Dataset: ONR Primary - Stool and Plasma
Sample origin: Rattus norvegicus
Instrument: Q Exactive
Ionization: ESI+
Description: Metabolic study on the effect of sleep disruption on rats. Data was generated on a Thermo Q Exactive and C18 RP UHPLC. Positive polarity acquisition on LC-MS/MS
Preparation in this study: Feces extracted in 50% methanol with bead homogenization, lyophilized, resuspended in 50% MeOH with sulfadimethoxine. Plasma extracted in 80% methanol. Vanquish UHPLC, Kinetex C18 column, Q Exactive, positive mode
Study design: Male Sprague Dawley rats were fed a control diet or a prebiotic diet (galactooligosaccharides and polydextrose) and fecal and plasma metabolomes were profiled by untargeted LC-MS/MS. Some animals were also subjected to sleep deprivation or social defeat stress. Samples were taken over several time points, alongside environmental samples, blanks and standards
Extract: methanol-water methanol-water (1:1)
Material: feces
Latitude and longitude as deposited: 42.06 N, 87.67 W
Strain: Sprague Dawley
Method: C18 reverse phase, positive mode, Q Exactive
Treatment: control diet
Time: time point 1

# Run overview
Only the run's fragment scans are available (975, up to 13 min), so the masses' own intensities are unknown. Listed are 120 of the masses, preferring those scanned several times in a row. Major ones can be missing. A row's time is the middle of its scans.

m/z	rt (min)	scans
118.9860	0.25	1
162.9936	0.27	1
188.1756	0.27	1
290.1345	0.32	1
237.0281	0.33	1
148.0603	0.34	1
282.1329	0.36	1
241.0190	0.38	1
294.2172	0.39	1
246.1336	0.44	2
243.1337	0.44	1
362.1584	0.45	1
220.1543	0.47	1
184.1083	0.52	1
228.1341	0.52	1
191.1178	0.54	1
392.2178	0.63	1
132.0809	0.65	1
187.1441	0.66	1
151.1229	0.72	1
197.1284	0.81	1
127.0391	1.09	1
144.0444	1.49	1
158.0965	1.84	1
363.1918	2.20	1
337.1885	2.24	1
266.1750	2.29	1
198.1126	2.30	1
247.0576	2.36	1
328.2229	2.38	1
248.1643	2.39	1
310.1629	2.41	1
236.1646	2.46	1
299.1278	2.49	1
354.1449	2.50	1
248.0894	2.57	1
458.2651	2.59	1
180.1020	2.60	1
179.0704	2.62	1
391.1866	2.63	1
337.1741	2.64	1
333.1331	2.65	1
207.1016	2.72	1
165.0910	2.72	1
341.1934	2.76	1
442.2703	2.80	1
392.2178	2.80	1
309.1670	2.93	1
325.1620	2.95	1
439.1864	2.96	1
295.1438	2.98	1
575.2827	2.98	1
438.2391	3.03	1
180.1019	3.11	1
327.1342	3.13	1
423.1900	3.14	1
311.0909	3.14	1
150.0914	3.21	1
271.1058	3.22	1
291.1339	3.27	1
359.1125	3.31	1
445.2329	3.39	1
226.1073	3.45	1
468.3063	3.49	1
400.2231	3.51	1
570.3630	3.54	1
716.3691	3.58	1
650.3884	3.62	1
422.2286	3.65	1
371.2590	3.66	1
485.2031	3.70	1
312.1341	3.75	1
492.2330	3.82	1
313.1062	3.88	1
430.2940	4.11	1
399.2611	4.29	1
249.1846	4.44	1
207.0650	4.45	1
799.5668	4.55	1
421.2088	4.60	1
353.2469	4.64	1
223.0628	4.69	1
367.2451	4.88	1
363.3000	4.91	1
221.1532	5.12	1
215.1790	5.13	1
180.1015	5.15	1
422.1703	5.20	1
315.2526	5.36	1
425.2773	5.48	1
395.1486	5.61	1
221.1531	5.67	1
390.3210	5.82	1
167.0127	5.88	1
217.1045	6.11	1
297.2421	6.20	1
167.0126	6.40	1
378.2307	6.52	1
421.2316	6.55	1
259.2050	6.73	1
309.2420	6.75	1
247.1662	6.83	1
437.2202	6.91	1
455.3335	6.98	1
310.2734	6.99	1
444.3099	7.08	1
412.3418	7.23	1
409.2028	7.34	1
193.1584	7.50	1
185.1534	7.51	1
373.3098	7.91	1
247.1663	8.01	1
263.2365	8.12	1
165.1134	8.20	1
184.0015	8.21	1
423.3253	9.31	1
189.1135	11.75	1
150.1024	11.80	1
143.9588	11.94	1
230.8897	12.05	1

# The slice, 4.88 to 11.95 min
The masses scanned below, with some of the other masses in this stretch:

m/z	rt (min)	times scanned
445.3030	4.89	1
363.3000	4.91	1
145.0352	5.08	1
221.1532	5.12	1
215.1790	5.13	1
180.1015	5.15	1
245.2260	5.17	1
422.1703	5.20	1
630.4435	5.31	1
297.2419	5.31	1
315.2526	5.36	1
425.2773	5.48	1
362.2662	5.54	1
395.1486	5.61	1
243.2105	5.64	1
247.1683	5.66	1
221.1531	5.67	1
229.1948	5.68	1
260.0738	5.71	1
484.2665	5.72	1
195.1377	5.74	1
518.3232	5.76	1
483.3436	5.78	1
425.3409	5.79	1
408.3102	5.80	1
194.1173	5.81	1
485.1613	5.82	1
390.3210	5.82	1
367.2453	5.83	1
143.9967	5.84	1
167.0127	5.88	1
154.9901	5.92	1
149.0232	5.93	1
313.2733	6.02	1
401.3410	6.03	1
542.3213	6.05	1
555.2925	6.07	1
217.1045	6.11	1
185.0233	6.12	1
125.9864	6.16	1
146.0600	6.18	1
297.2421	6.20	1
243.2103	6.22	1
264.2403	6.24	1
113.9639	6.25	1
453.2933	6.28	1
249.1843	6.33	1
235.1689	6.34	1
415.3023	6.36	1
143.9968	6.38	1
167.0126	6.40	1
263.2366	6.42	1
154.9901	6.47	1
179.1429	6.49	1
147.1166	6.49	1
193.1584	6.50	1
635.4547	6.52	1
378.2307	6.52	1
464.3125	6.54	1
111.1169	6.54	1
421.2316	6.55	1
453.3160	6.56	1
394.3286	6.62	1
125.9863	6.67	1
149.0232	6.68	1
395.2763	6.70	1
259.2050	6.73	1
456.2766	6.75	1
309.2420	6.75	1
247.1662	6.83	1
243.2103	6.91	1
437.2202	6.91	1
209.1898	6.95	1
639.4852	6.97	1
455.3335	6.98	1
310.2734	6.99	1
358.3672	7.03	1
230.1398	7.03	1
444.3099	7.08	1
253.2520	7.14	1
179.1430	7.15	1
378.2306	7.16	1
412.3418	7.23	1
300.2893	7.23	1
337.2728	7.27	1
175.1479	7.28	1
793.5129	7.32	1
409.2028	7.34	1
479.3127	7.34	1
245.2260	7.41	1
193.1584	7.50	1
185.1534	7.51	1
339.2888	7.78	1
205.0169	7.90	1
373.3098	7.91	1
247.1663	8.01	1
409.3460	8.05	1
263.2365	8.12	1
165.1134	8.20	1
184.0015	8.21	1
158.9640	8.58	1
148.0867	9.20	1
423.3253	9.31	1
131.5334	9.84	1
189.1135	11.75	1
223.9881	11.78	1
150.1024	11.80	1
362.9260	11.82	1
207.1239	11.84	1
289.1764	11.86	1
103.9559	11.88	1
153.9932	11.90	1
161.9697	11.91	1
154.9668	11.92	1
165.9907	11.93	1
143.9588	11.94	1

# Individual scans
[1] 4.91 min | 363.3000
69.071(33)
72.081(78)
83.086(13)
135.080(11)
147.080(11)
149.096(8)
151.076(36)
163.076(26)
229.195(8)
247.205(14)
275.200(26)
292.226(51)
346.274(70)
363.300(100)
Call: Likely formula C22H38N2O2 ([M+H]+, ion C22H39N2O2+).
Fragment ions:
- 69.071 C5H9+
- 72.081 C4H10N+
- 83.086 C6H11+
- 135.080 C9H11O+
- 147.080 C10H11O+
- 149.096 C10H13O+
- 151.076 C9H11O2+
- 163.076 C10H11O2+
- 229.195 C17H25+
- 247.205 C17H27O+
- 346.274 C22H36NO2+
- 363.300 precursor

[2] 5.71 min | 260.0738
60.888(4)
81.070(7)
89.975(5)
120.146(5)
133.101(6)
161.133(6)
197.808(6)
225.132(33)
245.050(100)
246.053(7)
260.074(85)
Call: Tentative composition C14H14NO2S+.
Fragment ions:
- 81.070 C6H9+
- 245.050 C13H11NO2S+•
- 260.074 precursor

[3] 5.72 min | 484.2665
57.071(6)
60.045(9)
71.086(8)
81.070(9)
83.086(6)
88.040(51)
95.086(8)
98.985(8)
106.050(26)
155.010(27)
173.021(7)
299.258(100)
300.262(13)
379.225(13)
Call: Tentatively the lipid LPS 15:0 (C21H42NO9P, [M+H]+).
Fragment ions:
- 57.071 C4H9+
- 60.045 C2H6NO+
- 71.086 C5H11+
- 81.070 C6H9+
- 83.086 C6H11+
- 88.040 C3H6NO2+
- 95.086 C7H11+
- 98.985 H4O4P+
- 106.050 C3H8NO3+
- 155.010 C3H8O5P+
- 173.021 C3H10O6P+
- 299.258 C18H35O3+
- 379.225 C18H36O6P+

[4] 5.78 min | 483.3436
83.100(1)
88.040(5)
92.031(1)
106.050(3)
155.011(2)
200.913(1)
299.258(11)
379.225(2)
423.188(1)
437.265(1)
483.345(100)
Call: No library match. No formula scored well. Fragments with one fitting formula: 106.050 C3H8NO3+, 88.040 C3H6NO2+.

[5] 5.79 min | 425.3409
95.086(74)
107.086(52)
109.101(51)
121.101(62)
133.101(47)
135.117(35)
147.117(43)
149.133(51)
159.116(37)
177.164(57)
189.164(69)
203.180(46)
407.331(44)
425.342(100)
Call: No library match. No formula scored well. Neutral losses: H2O to 407.331. Fragments with one fitting formula: 159.116 C12H15+, 149.133 C11H17+, 147.117 C11H15+, 135.117 C10H15+, 133.101 C10H13+, 121.101 C9H13+, 109.101 C8H13+, 107.086 C8H11+, 95.086 C7H11+.

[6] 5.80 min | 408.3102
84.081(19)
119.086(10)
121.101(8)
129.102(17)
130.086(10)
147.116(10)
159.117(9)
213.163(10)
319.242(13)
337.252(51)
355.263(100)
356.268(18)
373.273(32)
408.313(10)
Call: Likely 7alpha-hydroxy-3-oxo-5beta-cholan-24-oate, CC(CCC(=O)O)C1CCC2C3C(O)CC4CC(=O)CCC4(C)C3CCC12C or a close isomer (C24H38O4, [M+NH4]+). Likely class: Steroids and steroid derivatives.
Fragment ions:
- 119.086 C9H11+
- 121.101 C9H13+
- 159.117 C12H15+
- 213.163 C16H21+
- 319.242 C24H31+
- 337.252 C24H33O+
- 355.263 C24H35O2+
- 373.273 C24H37O3+
- 408.313 precursor
Possible structures for C24H38O4 [M+NH4]+ (probability):
- 0.34 7alpha-hydroxy-3-oxo-5beta-cholan-24-oate, CC(CCC(=O)O)C1CCC2C3C(O)CC4CC(=O)CCC4(C)C3CCC12C
- 0.17 12alpha-hydroxy-3-oxo-5beta-cholan-24-oate, CC(CCC(=O)O)C1CCC2C3CCC4CC(=O)CCC4(C)C3CC(O)C12C
- 0.12 CC(CCC(=O)O)C1CCC2C3CC(=O)C4CC(O)CCC4(C)C3CCC12C
- 0.05 3beta-Hydroxy-11-oxo-5beta-cholan-24-oic Acid, CC(CCC(=O)O)C1CCC2C3CCC4CC(O)CCC4(C)C3C(=O)CC12C
- 0.32 not listed

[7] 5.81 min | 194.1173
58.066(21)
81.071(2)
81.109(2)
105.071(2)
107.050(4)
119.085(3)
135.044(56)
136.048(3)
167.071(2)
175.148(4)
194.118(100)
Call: Tentatively (4-carboxyphenyl)methyl-trimethylazanium, C[N+](C)(C)Cc1ccc(C(=O)O)cc1 (C11H16NO2, [M]+).
Fragment ions:
- 58.066 C3H8N+
- 81.071 C6H9+
- 107.050 C7H7O+
- 119.085 C9H11+
- 135.044 C8H7O2+
- 194.118 precursor
Possible structures for C11H16NO2 [M]+ (probability):
- 0.57 (4-carboxyphenyl)methyl-trimethylazanium, C[N+](C)(C)Cc1ccc(C(=O)O)cc1
- 0.06 (3-carboxyphenyl)methyl-trimethylazanium, C[N+](C)(C)Cc1cccc(C(=O)O)c1
- 0.37 not listed

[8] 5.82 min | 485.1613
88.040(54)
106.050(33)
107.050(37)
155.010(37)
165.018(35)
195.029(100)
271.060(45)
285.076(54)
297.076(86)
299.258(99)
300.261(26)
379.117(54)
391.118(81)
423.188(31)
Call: Likely formula C29H24O7 ([M+H]+, ion C29H25O7+).
Fragment ions:
- 107.050 C7H7O+
- 165.018 C8H5O4+
- 195.029 C9H7O5+
- 271.060 C15H11O5+
- 285.076 C16H13O5+
- 297.076 C17H13O5+
- 379.117 C22H19O6+
- 391.118 C23H19O6+

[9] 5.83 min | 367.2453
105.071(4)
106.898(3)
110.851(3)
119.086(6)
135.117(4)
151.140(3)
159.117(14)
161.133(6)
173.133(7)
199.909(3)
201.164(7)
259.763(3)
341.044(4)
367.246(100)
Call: Tentative composition C19H36NaO5+. Another ion of the same compound would help confirm this.
Fragment ions:
- 105.071 C8H9+
- 119.086 C9H11+
- 135.117 C10H15+
- 159.117 C12H15+
- 161.133 C12H17+
- 173.133 C13H17+
- 201.164 C15H21+
- 367.246 precursor

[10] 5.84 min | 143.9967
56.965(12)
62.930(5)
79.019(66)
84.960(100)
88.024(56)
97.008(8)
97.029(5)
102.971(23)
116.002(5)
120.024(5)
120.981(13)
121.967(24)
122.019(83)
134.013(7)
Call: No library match. No formula scored well. Fragments with one fitting formula: 97.029 C5H5O2+, 79.019 C5H3O+.

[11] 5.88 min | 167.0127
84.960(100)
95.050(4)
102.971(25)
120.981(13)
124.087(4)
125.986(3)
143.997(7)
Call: Reads as inorganic or metal-containing ion.

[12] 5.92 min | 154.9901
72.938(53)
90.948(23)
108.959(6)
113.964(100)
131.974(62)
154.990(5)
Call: Reads as inorganic or metal-containing ion.

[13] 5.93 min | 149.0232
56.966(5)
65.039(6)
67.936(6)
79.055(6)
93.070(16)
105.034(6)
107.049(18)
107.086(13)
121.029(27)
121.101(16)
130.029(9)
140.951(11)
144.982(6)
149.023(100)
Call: The ion is C8H5O3+. A better scan would help confirm this.

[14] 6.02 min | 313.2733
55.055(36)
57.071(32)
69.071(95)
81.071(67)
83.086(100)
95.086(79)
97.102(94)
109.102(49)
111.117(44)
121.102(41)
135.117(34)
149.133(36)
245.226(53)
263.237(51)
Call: Likely formula C19H36O3 ([M+H]+, ion C19H37O3+).
Fragment ions:
- 55.055 C4H7+
- 57.071 C4H9+
- 69.071 C5H9+
- 81.071 C6H9+
- 83.086 C6H11+
- 95.086 C7H11+
- 97.102 C7H13+
- 109.102 C8H13+
- 111.117 C8H15+
- 121.102 C9H13+
- 135.117 C10H15+
- 149.133 C11H17+
- 245.226 C18H29+
- 263.237 C18H31O+

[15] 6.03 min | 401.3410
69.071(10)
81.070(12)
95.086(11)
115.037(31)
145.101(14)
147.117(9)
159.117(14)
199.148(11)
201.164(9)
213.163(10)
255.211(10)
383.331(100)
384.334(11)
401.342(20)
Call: Tentatively 5beta-cholestane-3alpha,7alpha,12alpha,26-tetrol, CC(CO)CCCC(C)C1CCC2C3C(O)CC4CC(O)CCC4(C)C3CC(O)C12C (C27H48O4, [M+H-2H2O]+).
Fragment ions:
- 69.071 C5H9+
- 81.070 C6H9+
- 95.086 C7H11+
- 145.101 C11H13+
- 147.117 C11H15+
- 159.117 C12H15+
- 199.148 C15H19+
- 201.164 C15H21+
- 213.163 C16H21+
- 255.211 C19H27+
- 383.331 C27H43O+
- 401.342 precursor
Possible structures for C27H48O4 [M+H-2H2O]+ (probability):
- 0.55 5beta-cholestane-3alpha,7alpha,12alpha,26-tetrol, CC(CO)CCCC(C)C1CCC2C3C(O)CC4CC(O)CCC4(C)C3CC(O)C12C
- 0.45 not listed

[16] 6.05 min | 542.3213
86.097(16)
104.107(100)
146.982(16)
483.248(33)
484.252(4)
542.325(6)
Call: Likely formula C26H50NO7P ([M+Na]+, ion C26H50NNaO7P+).
Fragment ions:
- 86.097 C5H12N+
- 104.107 C5H14NO+
- 146.982 C2H5NaO4P+
- 483.248 C23H41NaO7P+
- 542.325 precursor

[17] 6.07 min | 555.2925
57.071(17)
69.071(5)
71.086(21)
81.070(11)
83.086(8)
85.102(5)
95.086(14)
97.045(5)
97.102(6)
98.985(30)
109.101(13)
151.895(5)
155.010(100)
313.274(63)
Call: Probably LPI 16:0, C25H49O12P, as [M+H-H2O]+.
Fragment ions:
- 57.071 C4H9+
- 69.071 C5H9+
- 71.086 C5H11+
- 81.070 C6H9+
- 83.086 C6H11+
- 85.102 C6H13+
- 95.086 C7H11+
- 97.102 C7H13+
- 98.985 H4O4P+
- 109.101 C8H13+
- 155.010 C3H8O5P+
- 313.274 C19H37O3+

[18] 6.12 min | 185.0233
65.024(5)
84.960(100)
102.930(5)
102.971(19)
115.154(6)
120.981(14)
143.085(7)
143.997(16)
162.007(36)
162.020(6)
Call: Reads as calcium adduct ion (CaC5H9N2O3+).

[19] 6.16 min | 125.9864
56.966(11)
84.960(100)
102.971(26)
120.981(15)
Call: Reads as calcium adduct ion (CaC3H4NO2+).

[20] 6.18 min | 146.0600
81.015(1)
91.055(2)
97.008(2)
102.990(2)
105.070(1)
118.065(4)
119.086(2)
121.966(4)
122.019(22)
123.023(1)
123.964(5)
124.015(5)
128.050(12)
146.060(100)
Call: The ion is C9H8NO+.

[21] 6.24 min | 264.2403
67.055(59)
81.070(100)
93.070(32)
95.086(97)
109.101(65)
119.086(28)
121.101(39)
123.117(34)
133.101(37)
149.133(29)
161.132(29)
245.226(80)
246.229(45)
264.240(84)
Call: Tentative composition C18H31O+. What was isolated is the M+1 isotope of that ion.

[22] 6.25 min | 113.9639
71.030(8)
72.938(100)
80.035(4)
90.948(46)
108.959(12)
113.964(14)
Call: Reads as iron adduct ion (FeC2H4NO+).

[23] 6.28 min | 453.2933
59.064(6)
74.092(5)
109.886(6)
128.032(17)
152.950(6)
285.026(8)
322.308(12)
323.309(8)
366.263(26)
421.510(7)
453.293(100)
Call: Tentative composition C22H42N2NaO6+.
Fragment ions:
- 128.032 C3H7NNaO3+
- 322.308 C19H41NNaO+
- 366.263 C19H37NNaO4+
- 453.293 precursor

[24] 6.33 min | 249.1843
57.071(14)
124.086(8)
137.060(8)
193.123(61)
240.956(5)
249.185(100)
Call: Likely 3',5'-Bis(tert-butyl)-4'-hydroxyacetophenone, CC(=O)c1cc(C(C)(C)C)c(O)c(C(C)(C)C)c1 (C16H24O2, [M+H]+).
Fragment ions:
- 57.071 C4H9+ (*C(C)(C)C)
- 137.060 C8H9O2+
- 193.123 C12H17O2+ (*c1cc(C(C)=O)cc(C(C)(C)C)c1O)
- 249.185 precursor
Possible structures for C16H24O2 [M+H]+ (probability):
- 0.75 3',5'-Bis(tert-butyl)-4'-hydroxyacetophenone, CC(=O)c1cc(C(C)(C)C)c(O)c(C(C)(C)C)c1
- 0.03 1-(3,5-ditert-butyl-2-hydroxyphenyl)ethanone, CC(=O)c1cc(C(C)(C)C)cc(C(C)(C)C)c1O
- 0.03 7-tert-butyl-2,2,8-trimethyl-3,4-dihydrochromen-6-ol, Cc1c2c(cc(O)c1C(C)(C)C)CCC(C)(C)O2
- 0.19 not listed

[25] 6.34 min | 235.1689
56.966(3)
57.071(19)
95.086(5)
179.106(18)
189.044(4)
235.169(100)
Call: Likely 3,5-Ditert-butyl-4-hydroxybenzaldehyde, CC(C)(C)c1cc(C=O)cc(C(C)(C)C)c1O (C15H22O2, [M+H]+).
Fragment ions:
- 57.071 C4H9+ (*C(C)(C)C)
- 95.086 C7H11+
- 179.106 C11H15O2+ (*c1cc(C=O)cc(C(C)(C)C)c1O)
- 235.169 precursor
Possible structures for C15H22O2 [M+H]+ (probability):
- 0.86 3,5-Ditert-butyl-4-hydroxybenzaldehyde, CC(C)(C)c1cc(C=O)cc(C(C)(C)C)c1O
- 0.06 3,5-Di-tert-butylsalicylaldehyde, CC(C)(C)c1cc(C=O)c(O)c(C(C)(C)C)c1
- 0.08 not listed

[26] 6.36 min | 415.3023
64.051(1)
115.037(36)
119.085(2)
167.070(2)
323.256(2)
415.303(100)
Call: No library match. No formula scored well. Fragments with one fitting formula: 119.085 C9H11+.

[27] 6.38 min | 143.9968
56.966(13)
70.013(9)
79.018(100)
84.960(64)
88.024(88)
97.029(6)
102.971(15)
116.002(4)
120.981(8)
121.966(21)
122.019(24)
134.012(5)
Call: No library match. No formula scored well. Fragments with one fitting formula: 97.029 C5H5O2+, 79.018 C5H3O+.

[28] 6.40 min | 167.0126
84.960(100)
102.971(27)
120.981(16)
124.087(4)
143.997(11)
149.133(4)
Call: Reads as inorganic or metal-containing ion.

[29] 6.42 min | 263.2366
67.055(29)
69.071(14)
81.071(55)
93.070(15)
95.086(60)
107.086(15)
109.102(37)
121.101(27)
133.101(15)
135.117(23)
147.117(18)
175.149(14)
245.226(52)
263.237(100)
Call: The ion is C18H31O+.
Fragment ions:
- 67.055 C5H7+
- 69.071 C5H9+
- 81.071 C6H9+
- 93.070 C7H9+
- 95.086 C7H11+
- 107.086 C8H11+
- 109.102 C8H13+
- 121.101 C9H13+
- 133.101 C10H13+
- 135.117 C10H15+
- 147.117 C11H15+
- 175.149 C13H19+
- 245.226 C18H29+
- 263.237 precursor

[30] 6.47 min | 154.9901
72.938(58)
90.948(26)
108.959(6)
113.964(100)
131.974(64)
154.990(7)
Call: Reads as inorganic or metal-containing ion.

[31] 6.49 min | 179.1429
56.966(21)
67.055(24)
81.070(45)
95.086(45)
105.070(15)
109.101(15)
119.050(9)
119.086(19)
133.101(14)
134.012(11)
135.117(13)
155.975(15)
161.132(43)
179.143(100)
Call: Likely formula C12H18O ([M+H]+, ion C12H19O+).
Fragment ions:
- 67.055 C5H7+
- 81.070 C6H9+
- 95.086 C7H11+
- 105.070 C8H9+
- 109.101 C8H13+
- 119.086 C9H11+
- 133.101 C10H13+
- 135.117 C10H15+
- 161.132 C12H17+
- 179.143 precursor

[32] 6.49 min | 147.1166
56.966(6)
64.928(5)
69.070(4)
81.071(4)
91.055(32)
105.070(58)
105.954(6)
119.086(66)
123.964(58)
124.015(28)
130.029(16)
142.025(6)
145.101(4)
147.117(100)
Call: Tentative composition C11H15+.
Fragment ions:
- 69.070 C5H9+
- 81.071 C6H9+
- 91.055 C7H7+
- 105.070 C8H9+
- 119.086 C9H11+
- 147.117 precursor

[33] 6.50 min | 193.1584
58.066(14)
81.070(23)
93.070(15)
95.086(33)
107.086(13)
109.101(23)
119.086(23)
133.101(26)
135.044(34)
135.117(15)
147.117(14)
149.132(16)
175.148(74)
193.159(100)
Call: Likely formula C13H20O ([M+H]+, ion C13H21O+).
Fragment ions:
- 81.070 C6H9+
- 93.070 C7H9+
- 95.086 C7H11+
- 107.086 C8H11+
- 109.101 C8H13+
- 119.086 C9H11+
- 133.101 C10H13+
- 135.117 C10H15+
- 147.117 C11H15+
- 149.132 C11H17+
- 175.148 C13H19+
- 193.159 precursor

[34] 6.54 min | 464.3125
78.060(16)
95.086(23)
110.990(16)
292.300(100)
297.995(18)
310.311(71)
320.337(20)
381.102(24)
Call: Probably LPE O-18:2, C23H46NO6P, as [M+H]+.
Fragment ions:
- 95.086 C7H11+
- 292.300 C20H38N+
- 310.311 C20H40NO+

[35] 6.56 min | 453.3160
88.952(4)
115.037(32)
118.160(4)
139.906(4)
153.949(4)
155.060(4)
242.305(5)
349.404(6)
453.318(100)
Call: Likely formula C24H46O6 ([M+Na]+, ion C24H46NaO6+). A better scan would help confirm this.
Fragment ions:
- 115.037 C3H8NaO3+
- 453.318 precursor

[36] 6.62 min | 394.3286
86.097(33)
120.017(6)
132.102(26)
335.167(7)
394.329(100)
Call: Tentative composition C22H45NNaO3+. Another ion of the same compound would help confirm this.
Fragment ions:
- 86.097 C5H12N+
- 132.102 C6H14NO2+
- 394.329 precursor

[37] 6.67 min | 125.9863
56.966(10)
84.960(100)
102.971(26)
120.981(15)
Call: Reads as calcium adduct ion (CaC3H4NO2+).

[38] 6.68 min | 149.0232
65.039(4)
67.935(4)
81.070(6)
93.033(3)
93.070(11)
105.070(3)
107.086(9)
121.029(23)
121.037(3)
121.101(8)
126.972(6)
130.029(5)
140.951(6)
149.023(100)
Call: Tentative composition C8H5O3+.

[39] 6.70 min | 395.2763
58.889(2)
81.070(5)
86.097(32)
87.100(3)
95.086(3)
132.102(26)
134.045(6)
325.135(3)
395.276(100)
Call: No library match. No formula scored well. Fragments with one fitting formula: 132.102 C6H14NO2+, 95.086 C7H11+, 86.097 C5H12N+, 81.070 C6H9+. Often a marker: 86.097 (leucine or isoleucine immonium); isomers are possible.

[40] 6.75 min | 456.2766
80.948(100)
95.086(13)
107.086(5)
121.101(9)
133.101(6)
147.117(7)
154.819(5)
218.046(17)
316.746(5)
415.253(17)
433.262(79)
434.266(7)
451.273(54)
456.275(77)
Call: The ion is C22H43NNaO5S+. Another ion of the same compound would help confirm this. Much of the strong signal is not assigned to this ion.

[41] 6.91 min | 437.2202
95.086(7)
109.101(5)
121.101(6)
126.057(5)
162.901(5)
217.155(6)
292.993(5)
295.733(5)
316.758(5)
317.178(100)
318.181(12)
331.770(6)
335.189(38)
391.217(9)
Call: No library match. No formula scored well. Fragments with one fitting formula: 121.101 C9H13+, 109.101 C8H13+, 95.086 C7H11+.

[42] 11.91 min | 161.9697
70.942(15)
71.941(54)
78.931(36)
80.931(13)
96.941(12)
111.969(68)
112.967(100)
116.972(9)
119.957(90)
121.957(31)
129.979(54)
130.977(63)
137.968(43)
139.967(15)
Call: Reads as inorganic or metal-containing ion.

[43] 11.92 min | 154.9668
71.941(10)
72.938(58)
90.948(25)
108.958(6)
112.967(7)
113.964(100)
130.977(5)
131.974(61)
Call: Reads as inorganic or metal-containing ion.

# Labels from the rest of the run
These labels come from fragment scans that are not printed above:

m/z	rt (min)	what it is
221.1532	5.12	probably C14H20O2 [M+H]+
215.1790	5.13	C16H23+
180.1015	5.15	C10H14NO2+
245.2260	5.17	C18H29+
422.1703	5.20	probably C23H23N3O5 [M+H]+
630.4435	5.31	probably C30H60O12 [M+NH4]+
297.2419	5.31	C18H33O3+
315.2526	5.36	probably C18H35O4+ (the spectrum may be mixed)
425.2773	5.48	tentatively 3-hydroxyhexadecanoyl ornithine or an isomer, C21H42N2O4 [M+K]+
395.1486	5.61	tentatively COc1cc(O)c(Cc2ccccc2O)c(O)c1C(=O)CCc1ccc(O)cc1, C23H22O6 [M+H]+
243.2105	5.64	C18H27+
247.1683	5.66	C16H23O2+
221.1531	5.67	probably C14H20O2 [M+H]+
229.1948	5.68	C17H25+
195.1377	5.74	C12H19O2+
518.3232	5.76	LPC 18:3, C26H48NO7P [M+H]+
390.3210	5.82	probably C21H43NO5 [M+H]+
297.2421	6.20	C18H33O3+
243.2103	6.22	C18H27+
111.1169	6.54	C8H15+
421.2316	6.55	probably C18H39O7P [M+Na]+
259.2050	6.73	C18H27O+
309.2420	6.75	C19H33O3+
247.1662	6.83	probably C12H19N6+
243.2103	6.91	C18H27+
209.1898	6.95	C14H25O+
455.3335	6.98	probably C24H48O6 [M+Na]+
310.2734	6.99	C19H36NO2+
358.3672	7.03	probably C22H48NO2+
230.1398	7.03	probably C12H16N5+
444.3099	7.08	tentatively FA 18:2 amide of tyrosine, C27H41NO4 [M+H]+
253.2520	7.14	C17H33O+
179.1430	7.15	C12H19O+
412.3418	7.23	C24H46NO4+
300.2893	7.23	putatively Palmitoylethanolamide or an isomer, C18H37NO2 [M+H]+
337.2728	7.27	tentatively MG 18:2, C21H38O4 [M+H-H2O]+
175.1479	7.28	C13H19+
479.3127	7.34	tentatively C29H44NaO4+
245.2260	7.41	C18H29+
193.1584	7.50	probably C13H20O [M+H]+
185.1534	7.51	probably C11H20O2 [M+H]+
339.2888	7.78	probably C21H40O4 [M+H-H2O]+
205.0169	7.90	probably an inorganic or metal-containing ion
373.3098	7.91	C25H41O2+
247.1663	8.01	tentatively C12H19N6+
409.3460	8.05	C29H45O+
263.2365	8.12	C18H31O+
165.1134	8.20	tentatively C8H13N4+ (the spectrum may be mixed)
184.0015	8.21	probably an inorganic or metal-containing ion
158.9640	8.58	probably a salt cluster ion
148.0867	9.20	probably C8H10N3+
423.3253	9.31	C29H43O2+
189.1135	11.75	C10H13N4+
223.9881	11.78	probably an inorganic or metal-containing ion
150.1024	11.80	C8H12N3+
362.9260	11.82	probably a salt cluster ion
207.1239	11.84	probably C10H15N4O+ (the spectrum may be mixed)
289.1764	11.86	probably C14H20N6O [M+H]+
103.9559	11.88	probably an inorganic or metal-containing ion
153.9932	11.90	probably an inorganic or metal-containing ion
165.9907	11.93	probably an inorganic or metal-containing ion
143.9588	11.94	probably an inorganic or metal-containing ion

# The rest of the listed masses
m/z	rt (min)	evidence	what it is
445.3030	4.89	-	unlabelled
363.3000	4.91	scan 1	probably C22H38N2O2 [M+H]+
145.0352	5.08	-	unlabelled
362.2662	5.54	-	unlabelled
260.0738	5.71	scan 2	tentatively C14H14NO2S+
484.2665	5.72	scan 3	tentatively LPS 15:0, C21H42NO9P [M+H]+
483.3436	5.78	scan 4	unlabelled
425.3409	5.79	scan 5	unlabelled
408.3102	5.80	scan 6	likely 7alpha-hydroxy-3-oxo-5beta-cholan-24-oate or an isomer, C24H38O4 [M+NH4]+
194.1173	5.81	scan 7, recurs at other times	tentatively (4-carboxyphenyl)methyl-trimethylazanium, C11H16NO2 [M]+, usually a lab contaminant (perhaps background, or a peak's tail)
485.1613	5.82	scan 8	probably C29H24O7 [M+H]+
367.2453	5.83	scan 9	tentatively C19H36NaO5+
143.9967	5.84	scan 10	unlabelled
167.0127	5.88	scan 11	probably an inorganic or metal-containing ion
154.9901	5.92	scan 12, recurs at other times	probably an inorganic or metal-containing ion (perhaps background, or a peak's tail)
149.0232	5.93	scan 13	probably C8H5O3+
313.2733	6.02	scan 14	probably C19H36O3 [M+H]+
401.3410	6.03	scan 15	tentatively 5beta-cholestane-3alpha,7alpha,12alpha,26-tetrol, C27H48O4 [M+H-2H2O]+
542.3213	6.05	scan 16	probably C26H50NO7P [M+Na]+
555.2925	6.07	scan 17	likely LPI 16:0, C25H49O12P [M+H-H2O]+
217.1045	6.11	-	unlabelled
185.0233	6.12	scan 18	probably a calcium adduct ion
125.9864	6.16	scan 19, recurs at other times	probably a calcium adduct ion (perhaps background, or a peak's tail)
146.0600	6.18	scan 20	probably C9H8NO+
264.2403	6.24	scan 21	perhaps an isotope peak of C18H31O+
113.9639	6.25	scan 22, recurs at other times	probably an iron adduct ion (perhaps background, or a peak's tail)
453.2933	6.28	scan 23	tentatively C22H42N2NaO6+
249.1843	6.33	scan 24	likely 3',5'-Bis(tert-butyl)-4'-hydroxyacetophenone, C16H24O2 [M+H]+, usually a lab contaminant
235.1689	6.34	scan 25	likely 3,5-Ditert-butyl-4-hydroxybenzaldehyde, C15H22O2 [M+H]+, usually a lab contaminant
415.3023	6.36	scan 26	unlabelled
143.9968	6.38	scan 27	unlabelled
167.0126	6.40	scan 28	probably an inorganic or metal-containing ion
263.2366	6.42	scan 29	C18H31O+
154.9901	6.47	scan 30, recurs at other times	probably an inorganic or metal-containing ion (perhaps background, or a peak's tail)
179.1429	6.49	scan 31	probably C12H18O [M+H]+
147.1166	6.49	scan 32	tentatively C11H15+
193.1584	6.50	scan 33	probably C13H20O [M+H]+
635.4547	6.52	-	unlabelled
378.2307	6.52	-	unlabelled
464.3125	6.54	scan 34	likely LPE O-18:2, C23H46NO6P [M+H]+
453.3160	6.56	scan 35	probably C24H46O6 [M+Na]+
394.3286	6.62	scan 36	tentatively C22H45NNaO3+
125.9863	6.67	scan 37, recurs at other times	probably a calcium adduct ion (perhaps background, or a peak's tail)
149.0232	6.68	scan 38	tentatively C8H5O3+
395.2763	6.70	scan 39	unlabelled
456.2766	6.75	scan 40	probably C22H43NNaO5S+ (the spectrum may be mixed)
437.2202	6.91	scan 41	unlabelled
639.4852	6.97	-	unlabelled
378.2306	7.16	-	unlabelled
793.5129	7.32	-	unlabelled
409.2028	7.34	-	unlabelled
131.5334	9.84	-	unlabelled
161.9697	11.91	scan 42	probably an inorganic or metal-containing ion
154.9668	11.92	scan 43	probably an inorganic or metal-containing ion